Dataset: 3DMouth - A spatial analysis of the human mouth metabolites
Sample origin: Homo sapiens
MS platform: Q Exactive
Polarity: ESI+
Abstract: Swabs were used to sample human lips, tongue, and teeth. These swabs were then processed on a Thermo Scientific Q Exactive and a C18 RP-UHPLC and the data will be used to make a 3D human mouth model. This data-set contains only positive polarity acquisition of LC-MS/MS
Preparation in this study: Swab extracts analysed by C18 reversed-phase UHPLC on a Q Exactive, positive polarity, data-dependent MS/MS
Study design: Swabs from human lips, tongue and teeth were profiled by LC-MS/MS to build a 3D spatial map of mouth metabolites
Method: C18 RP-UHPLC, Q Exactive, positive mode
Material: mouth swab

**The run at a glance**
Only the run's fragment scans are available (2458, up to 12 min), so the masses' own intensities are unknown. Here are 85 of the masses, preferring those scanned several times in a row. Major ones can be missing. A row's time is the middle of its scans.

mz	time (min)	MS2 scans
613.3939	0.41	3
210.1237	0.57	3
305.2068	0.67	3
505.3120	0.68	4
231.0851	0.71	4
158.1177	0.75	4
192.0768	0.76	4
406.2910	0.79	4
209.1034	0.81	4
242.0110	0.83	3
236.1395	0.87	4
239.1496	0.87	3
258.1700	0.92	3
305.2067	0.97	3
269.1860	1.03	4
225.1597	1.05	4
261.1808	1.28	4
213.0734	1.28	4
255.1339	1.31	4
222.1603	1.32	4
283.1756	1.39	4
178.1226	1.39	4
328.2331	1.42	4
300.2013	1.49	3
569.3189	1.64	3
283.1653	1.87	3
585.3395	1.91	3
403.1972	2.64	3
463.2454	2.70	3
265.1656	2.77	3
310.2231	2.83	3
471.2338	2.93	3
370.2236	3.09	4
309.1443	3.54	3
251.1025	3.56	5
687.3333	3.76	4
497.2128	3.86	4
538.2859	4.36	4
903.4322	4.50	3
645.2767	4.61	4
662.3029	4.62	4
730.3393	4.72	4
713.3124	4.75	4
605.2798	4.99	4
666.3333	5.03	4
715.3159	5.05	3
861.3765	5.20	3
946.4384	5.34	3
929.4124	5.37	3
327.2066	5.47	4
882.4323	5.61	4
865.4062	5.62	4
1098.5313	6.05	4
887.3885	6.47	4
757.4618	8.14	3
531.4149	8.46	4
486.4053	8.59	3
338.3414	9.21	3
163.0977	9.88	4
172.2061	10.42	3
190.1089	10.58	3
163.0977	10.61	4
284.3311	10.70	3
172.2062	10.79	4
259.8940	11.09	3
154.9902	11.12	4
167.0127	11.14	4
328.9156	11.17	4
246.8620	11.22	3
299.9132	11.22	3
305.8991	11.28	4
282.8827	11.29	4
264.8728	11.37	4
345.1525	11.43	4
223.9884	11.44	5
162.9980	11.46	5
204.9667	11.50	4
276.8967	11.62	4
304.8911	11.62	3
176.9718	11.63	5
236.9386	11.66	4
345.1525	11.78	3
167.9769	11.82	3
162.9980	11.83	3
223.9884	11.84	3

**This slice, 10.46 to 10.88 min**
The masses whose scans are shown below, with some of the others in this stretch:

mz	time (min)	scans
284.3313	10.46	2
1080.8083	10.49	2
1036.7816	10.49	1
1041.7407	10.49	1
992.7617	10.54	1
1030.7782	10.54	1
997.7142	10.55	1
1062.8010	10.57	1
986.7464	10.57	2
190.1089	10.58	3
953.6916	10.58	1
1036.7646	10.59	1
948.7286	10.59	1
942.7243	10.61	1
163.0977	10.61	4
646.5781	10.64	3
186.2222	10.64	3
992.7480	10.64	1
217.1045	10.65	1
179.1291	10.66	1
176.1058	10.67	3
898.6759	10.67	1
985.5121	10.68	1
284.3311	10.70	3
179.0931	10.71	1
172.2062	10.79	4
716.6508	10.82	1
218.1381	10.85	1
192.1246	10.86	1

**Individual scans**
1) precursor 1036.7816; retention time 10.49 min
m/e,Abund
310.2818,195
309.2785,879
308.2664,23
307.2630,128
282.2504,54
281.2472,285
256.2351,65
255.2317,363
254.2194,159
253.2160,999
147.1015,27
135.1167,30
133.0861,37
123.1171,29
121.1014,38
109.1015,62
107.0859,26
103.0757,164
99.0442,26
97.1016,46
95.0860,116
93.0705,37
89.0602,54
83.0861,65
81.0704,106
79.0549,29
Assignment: Fragments with one fitting formula: 89.0602 C4H9O2+, 83.0861 C6H11+. Formula: undetermined. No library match.

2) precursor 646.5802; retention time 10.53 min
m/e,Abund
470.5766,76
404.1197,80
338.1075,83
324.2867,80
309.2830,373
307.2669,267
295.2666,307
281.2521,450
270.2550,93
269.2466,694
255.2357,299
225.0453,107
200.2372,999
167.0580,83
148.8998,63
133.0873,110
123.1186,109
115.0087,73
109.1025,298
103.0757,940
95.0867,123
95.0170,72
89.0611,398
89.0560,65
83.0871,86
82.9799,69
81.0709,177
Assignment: Ion formula probably C41H76NO4+. This scan alone may not settle the call.
Peak assignments:
- m/z 309.2830 C20H37O2+
- m/z 307.2669 C20H35O2+
- m/z 295.2666 C19H35O2+
- m/z 269.2466 C17H33O2+
- m/z 255.2357 C16H31O2+
- m/z 200.2372 C13H30N+
- m/z 123.1186 C9H15+
- m/z 109.1025 C8H13+
- m/z 103.0757 C5H11O2+
- m/z 95.0867 C7H11+
- m/z 83.0871 C6H11+
- m/z 81.0709 C6H9+

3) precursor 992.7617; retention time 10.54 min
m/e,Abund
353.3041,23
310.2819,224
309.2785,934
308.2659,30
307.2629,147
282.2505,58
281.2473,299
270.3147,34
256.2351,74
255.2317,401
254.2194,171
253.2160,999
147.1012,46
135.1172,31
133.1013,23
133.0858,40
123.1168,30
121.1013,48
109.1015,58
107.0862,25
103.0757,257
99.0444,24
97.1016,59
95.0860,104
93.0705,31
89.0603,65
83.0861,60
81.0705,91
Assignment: Fragments with one fitting formula: 97.1016 C7H13+, 89.0603 C4H9O2+, 83.0861 C6H11+. Formula: undetermined. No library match.

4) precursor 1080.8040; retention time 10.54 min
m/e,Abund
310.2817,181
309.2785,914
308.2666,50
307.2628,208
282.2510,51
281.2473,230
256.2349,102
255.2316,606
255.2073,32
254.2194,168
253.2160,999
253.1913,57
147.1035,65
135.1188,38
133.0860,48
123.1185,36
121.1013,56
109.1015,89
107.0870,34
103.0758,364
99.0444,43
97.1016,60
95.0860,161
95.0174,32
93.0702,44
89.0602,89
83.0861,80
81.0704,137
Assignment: Fragments with one fitting formula: 97.1016 C7H13+, 89.0602 C4H9O2+, 83.0861 C6H11+. Formula: undetermined. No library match.

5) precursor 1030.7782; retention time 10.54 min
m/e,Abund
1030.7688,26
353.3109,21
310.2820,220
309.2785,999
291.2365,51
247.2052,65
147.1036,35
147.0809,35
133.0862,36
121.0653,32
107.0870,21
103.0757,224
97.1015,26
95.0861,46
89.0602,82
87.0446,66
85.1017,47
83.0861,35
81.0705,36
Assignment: Fragments with one fitting formula: 89.0602 C4H9O2+, 87.0446 C4H7O2+. Formula: undetermined. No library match.

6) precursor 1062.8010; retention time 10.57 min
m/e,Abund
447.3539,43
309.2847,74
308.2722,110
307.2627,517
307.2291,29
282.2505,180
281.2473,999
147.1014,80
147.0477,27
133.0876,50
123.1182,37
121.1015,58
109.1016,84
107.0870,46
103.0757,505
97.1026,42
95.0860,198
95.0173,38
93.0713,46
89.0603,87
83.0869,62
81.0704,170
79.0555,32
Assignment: Fragments with one fitting formula: 89.0603 C4H9O2+, 83.0869 C6H11+. Formula: undetermined. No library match.

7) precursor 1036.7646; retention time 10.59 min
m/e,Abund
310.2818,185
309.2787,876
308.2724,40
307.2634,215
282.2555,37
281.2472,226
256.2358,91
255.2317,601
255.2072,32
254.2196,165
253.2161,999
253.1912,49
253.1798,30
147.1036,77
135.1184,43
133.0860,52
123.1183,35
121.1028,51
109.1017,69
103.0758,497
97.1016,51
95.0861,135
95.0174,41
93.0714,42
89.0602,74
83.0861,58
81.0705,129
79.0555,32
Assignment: Fragments with one fitting formula: 121.1028 C9H13+, 97.1016 C7H13+, 89.0602 C4H9O2+, 83.0861 C6H11+. Formula: undetermined. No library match.

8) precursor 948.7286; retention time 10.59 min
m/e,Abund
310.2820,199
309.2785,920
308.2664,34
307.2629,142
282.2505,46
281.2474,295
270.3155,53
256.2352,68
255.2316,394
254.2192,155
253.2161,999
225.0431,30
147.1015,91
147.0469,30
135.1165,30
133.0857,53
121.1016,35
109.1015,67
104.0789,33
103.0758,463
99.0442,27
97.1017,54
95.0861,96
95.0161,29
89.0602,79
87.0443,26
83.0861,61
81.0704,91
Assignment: Fragments with one fitting formula: 97.1017 C7H13+, 89.0602 C4H9O2+, 83.0861 C6H11+. Formula: undetermined. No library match.

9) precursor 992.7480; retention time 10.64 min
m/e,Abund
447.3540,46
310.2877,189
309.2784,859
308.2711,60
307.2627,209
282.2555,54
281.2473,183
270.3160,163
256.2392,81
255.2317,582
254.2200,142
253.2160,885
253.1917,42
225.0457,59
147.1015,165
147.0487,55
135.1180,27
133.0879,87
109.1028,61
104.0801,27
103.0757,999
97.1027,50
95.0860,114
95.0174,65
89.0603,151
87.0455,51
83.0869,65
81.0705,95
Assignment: Fragments with one fitting formula: 109.1028 C8H13+, 97.1027 C7H13+, 89.0603 C4H9O2+, 87.0455 C4H7O2+, 83.0869 C6H11+. Formula: undetermined. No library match.

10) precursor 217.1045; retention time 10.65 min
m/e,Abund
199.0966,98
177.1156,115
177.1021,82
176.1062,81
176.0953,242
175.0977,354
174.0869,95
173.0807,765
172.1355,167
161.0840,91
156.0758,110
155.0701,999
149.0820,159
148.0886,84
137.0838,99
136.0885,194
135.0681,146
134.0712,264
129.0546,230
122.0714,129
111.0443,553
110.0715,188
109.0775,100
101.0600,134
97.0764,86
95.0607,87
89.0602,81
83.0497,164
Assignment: Ion formula probably C9H14N4NaO+. This scan alone may not settle the call.
Peak assignments:
- m/z 199.0966 C9H12N4Na+ loss of H2O
- m/z 177.1156 C9H13N4+ loss of HNaO
- m/z 161.0840 C8H9N4+
- m/z 148.0886 C8H10N3+ loss of CH4NNaO
- m/z 134.0712 C7H8N3+ loss of C2H6NNaO
- m/z 122.0714 C6H8N3+ loss of C3H6NNaO
- m/z 110.0715 C5H8N3+
- m/z 109.0775 C6H9N2+
- m/z 97.0764 C5H9N2+
- m/z 95.0607 C5H7N2+
- m/z 83.0497 C5H7O+

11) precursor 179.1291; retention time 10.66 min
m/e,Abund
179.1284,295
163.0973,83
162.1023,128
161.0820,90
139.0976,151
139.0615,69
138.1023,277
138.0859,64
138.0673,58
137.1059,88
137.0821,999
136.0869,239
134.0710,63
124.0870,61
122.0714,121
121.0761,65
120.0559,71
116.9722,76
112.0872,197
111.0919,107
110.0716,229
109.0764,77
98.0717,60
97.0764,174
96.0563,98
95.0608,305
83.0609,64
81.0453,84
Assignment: Composition C9H15N4+; not identified further. This scan alone may not settle the call.
Peak assignments:
- m/z 179.1284 precursor
- m/z 163.0973 C8H11N4+ loss of CH4
- m/z 162.1023 C9H12N3+ loss of NH3
- m/z 139.0976 C6H11N4+ loss of C3H4
- m/z 138.1023 C7H12N3+ loss of C2H3N
- m/z 137.1059 C8H13N2+ loss of CH2N2
- m/z 137.0821 C6H9N4+ loss of C3H6
- m/z 136.0869 C7H10N3+ loss of C2H5N
- m/z 134.0710 C7H8N3+ loss of C2H7N
- m/z 124.0870 C6H10N3+ loss of C3H5N
- m/z 122.0714 C6H8N3+ loss of C3H7N
- m/z 121.0761 C7H9N2+ loss of C2H6N2
- m/z 120.0559 C6H6N3+ loss of C3H9N
- m/z 112.0872 C5H10N3+ loss of C4H5N
- m/z 111.0919 C6H11N2+ loss of C3H4N2
- m/z 110.0716 C5H8N3+ loss of C4H7N
- m/z 109.0764 C6H9N2+ loss of C3H6N2
- m/z 98.0717 C4H8N3+ loss of C5H7N
- m/z 97.0764 C5H9N2+ loss of C4H6N2
- m/z 96.0563 C4H6N3+ loss of C5H9N
- m/z 95.0608 C5H7N2+ loss of C4H8N2
- m/z 83.0609 C4H7N2+ loss of C5H8N2
- m/z 81.0453 C4H5N2+ loss of C5H10N2

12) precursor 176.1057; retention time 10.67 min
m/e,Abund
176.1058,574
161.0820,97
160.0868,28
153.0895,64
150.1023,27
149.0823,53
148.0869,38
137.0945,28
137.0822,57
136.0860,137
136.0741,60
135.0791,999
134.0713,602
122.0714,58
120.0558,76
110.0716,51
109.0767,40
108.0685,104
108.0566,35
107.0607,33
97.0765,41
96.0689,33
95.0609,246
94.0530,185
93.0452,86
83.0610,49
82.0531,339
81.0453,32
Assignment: Ion formula probably C11H14NO+. This scan alone may not settle the call.
Peak assignments:
- m/z 176.1058 precursor
- m/z 135.0791 C9H11O+ loss of C2H3N

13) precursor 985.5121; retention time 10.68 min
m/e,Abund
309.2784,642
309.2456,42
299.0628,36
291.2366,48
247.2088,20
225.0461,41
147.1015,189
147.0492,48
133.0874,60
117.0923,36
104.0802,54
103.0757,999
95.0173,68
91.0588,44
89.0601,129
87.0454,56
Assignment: Fragments with one fitting formula: 89.0601 C4H9O2+, 87.0454 C4H7O2+. Formula: undetermined. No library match.

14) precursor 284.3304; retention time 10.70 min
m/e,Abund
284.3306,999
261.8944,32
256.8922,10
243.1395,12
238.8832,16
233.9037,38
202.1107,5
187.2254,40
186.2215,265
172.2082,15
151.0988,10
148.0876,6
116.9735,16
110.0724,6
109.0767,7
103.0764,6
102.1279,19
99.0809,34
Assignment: Ion formula probably C19H42N+. This scan alone may not settle the call.
Peak assignments:
- m/z 284.3306 precursor
- m/z 186.2215 C12H28N+ loss of C7H14
- m/z 172.2082 C11H26N+
- m/z 102.1279 C6H16N+

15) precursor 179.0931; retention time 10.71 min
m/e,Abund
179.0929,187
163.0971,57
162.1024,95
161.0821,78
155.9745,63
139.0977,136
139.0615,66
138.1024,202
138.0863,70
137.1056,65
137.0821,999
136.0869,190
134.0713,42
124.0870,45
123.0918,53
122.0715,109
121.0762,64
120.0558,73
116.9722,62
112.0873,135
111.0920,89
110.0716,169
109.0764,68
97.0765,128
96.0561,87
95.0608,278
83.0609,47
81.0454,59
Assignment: C8H11N4O+; most likely C8H10N4O as [M+H]+. No structure assigned.
Peak assignments:
- m/z 179.0929 precursor
- m/z 161.0821 C8H9N4+ loss of H2O
- m/z 139.0615 C5H7N4O+ loss of C3H4
- m/z 137.0821 C6H9N4+ loss of C2H2O
- m/z 136.0869 C7H10N3+ loss of HNCO
- m/z 134.0713 C7H8N3+ loss of CH3NO
- m/z 124.0870 C6H10N3+ loss of C2HNO
- m/z 123.0918 C7H11N2+ loss of CN2O
- m/z 122.0715 C6H8N3+ loss of C2H3NO
- m/z 121.0762 C7H9N2+ loss of CH2N2O
- m/z 120.0558 C6H6N3+ loss of C2H5NO
- m/z 112.0873 C5H10N3+ loss of C3HNO
- m/z 111.0920 C6H11N2+ loss of C2N2O
- m/z 110.0716 C5H8N3+ loss of C3H3NO
- m/z 109.0764 C6H9N2+ loss of C2H2N2O
- m/z 97.0765 C5H9N2+ loss of C3H2N2O
- m/z 96.0561 C4H6N3+ loss of C4H5NO
- m/z 95.0608 C5H7N2+ loss of C3H4N2O
- m/z 83.0609 C4H7N2+ loss of C4H4N2O
- m/z 81.0454 C4H5N2+ loss of C4H6N2O

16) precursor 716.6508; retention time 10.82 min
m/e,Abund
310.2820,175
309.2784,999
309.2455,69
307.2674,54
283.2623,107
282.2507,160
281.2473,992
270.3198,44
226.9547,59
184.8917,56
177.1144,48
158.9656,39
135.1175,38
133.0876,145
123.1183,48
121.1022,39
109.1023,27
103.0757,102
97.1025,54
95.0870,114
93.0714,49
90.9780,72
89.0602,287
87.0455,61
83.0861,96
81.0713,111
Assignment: Fragments with one fitting formula: 97.1025 C7H13+, 95.0870 C7H11+, 89.0602 C4H9O2+, 87.0455 C4H7O2+, 83.0861 C6H11+, 81.0713 C6H9+. Formula: undetermined. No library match.

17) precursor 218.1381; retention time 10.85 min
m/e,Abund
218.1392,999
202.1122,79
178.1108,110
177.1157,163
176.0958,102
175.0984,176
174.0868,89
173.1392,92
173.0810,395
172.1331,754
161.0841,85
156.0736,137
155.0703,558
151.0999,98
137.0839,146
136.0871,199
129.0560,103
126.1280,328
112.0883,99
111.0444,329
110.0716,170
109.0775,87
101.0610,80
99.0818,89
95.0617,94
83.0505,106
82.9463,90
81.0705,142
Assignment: Ion formula probably C10H20NO4+.
Peak assignments:
- m/z 218.1392 precursor
- m/z 175.0984 C8H15O4+ loss of C2H5N
- m/z 172.1331 C9H18NO2+ loss of CH2O2
- m/z 129.0560 C6H9O3+ loss of C4H11NO
- m/z 126.1280 C8H16N+ loss of C2H4O4
- m/z 111.0444 C6H7O2+
- m/z 101.0610 C5H9O2+
- m/z 99.0818 C6H11O+
- m/z 83.0505 C5H7O+
- m/z 81.0705 C6H9+

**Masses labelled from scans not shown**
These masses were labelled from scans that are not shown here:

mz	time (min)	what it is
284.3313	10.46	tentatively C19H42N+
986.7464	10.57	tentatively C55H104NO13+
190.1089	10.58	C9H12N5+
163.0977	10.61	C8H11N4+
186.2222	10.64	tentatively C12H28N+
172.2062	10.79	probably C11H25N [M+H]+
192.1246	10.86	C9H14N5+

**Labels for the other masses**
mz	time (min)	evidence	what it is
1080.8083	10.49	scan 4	unknown
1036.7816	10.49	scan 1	unknown
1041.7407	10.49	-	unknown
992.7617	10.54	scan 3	unknown
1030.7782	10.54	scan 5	unknown
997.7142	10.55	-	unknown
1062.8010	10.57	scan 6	unknown
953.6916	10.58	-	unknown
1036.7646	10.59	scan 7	unknown
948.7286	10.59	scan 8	unknown
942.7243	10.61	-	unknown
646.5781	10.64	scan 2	tentatively C41H76NO4+
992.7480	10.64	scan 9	unknown
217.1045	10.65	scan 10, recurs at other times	tentatively C9H14N4NaO+ (perhaps background, or a peak's tail)
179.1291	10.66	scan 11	probably C9H15N4+
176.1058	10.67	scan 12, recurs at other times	tentatively C11H14NO+ (perhaps background, or a peak's tail)
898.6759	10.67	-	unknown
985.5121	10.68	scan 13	unknown
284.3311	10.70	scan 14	tentatively C19H42N+
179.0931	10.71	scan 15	probably C8H10N4O [M+H]+
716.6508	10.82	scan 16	unknown
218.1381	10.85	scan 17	tentatively C10H20NO4+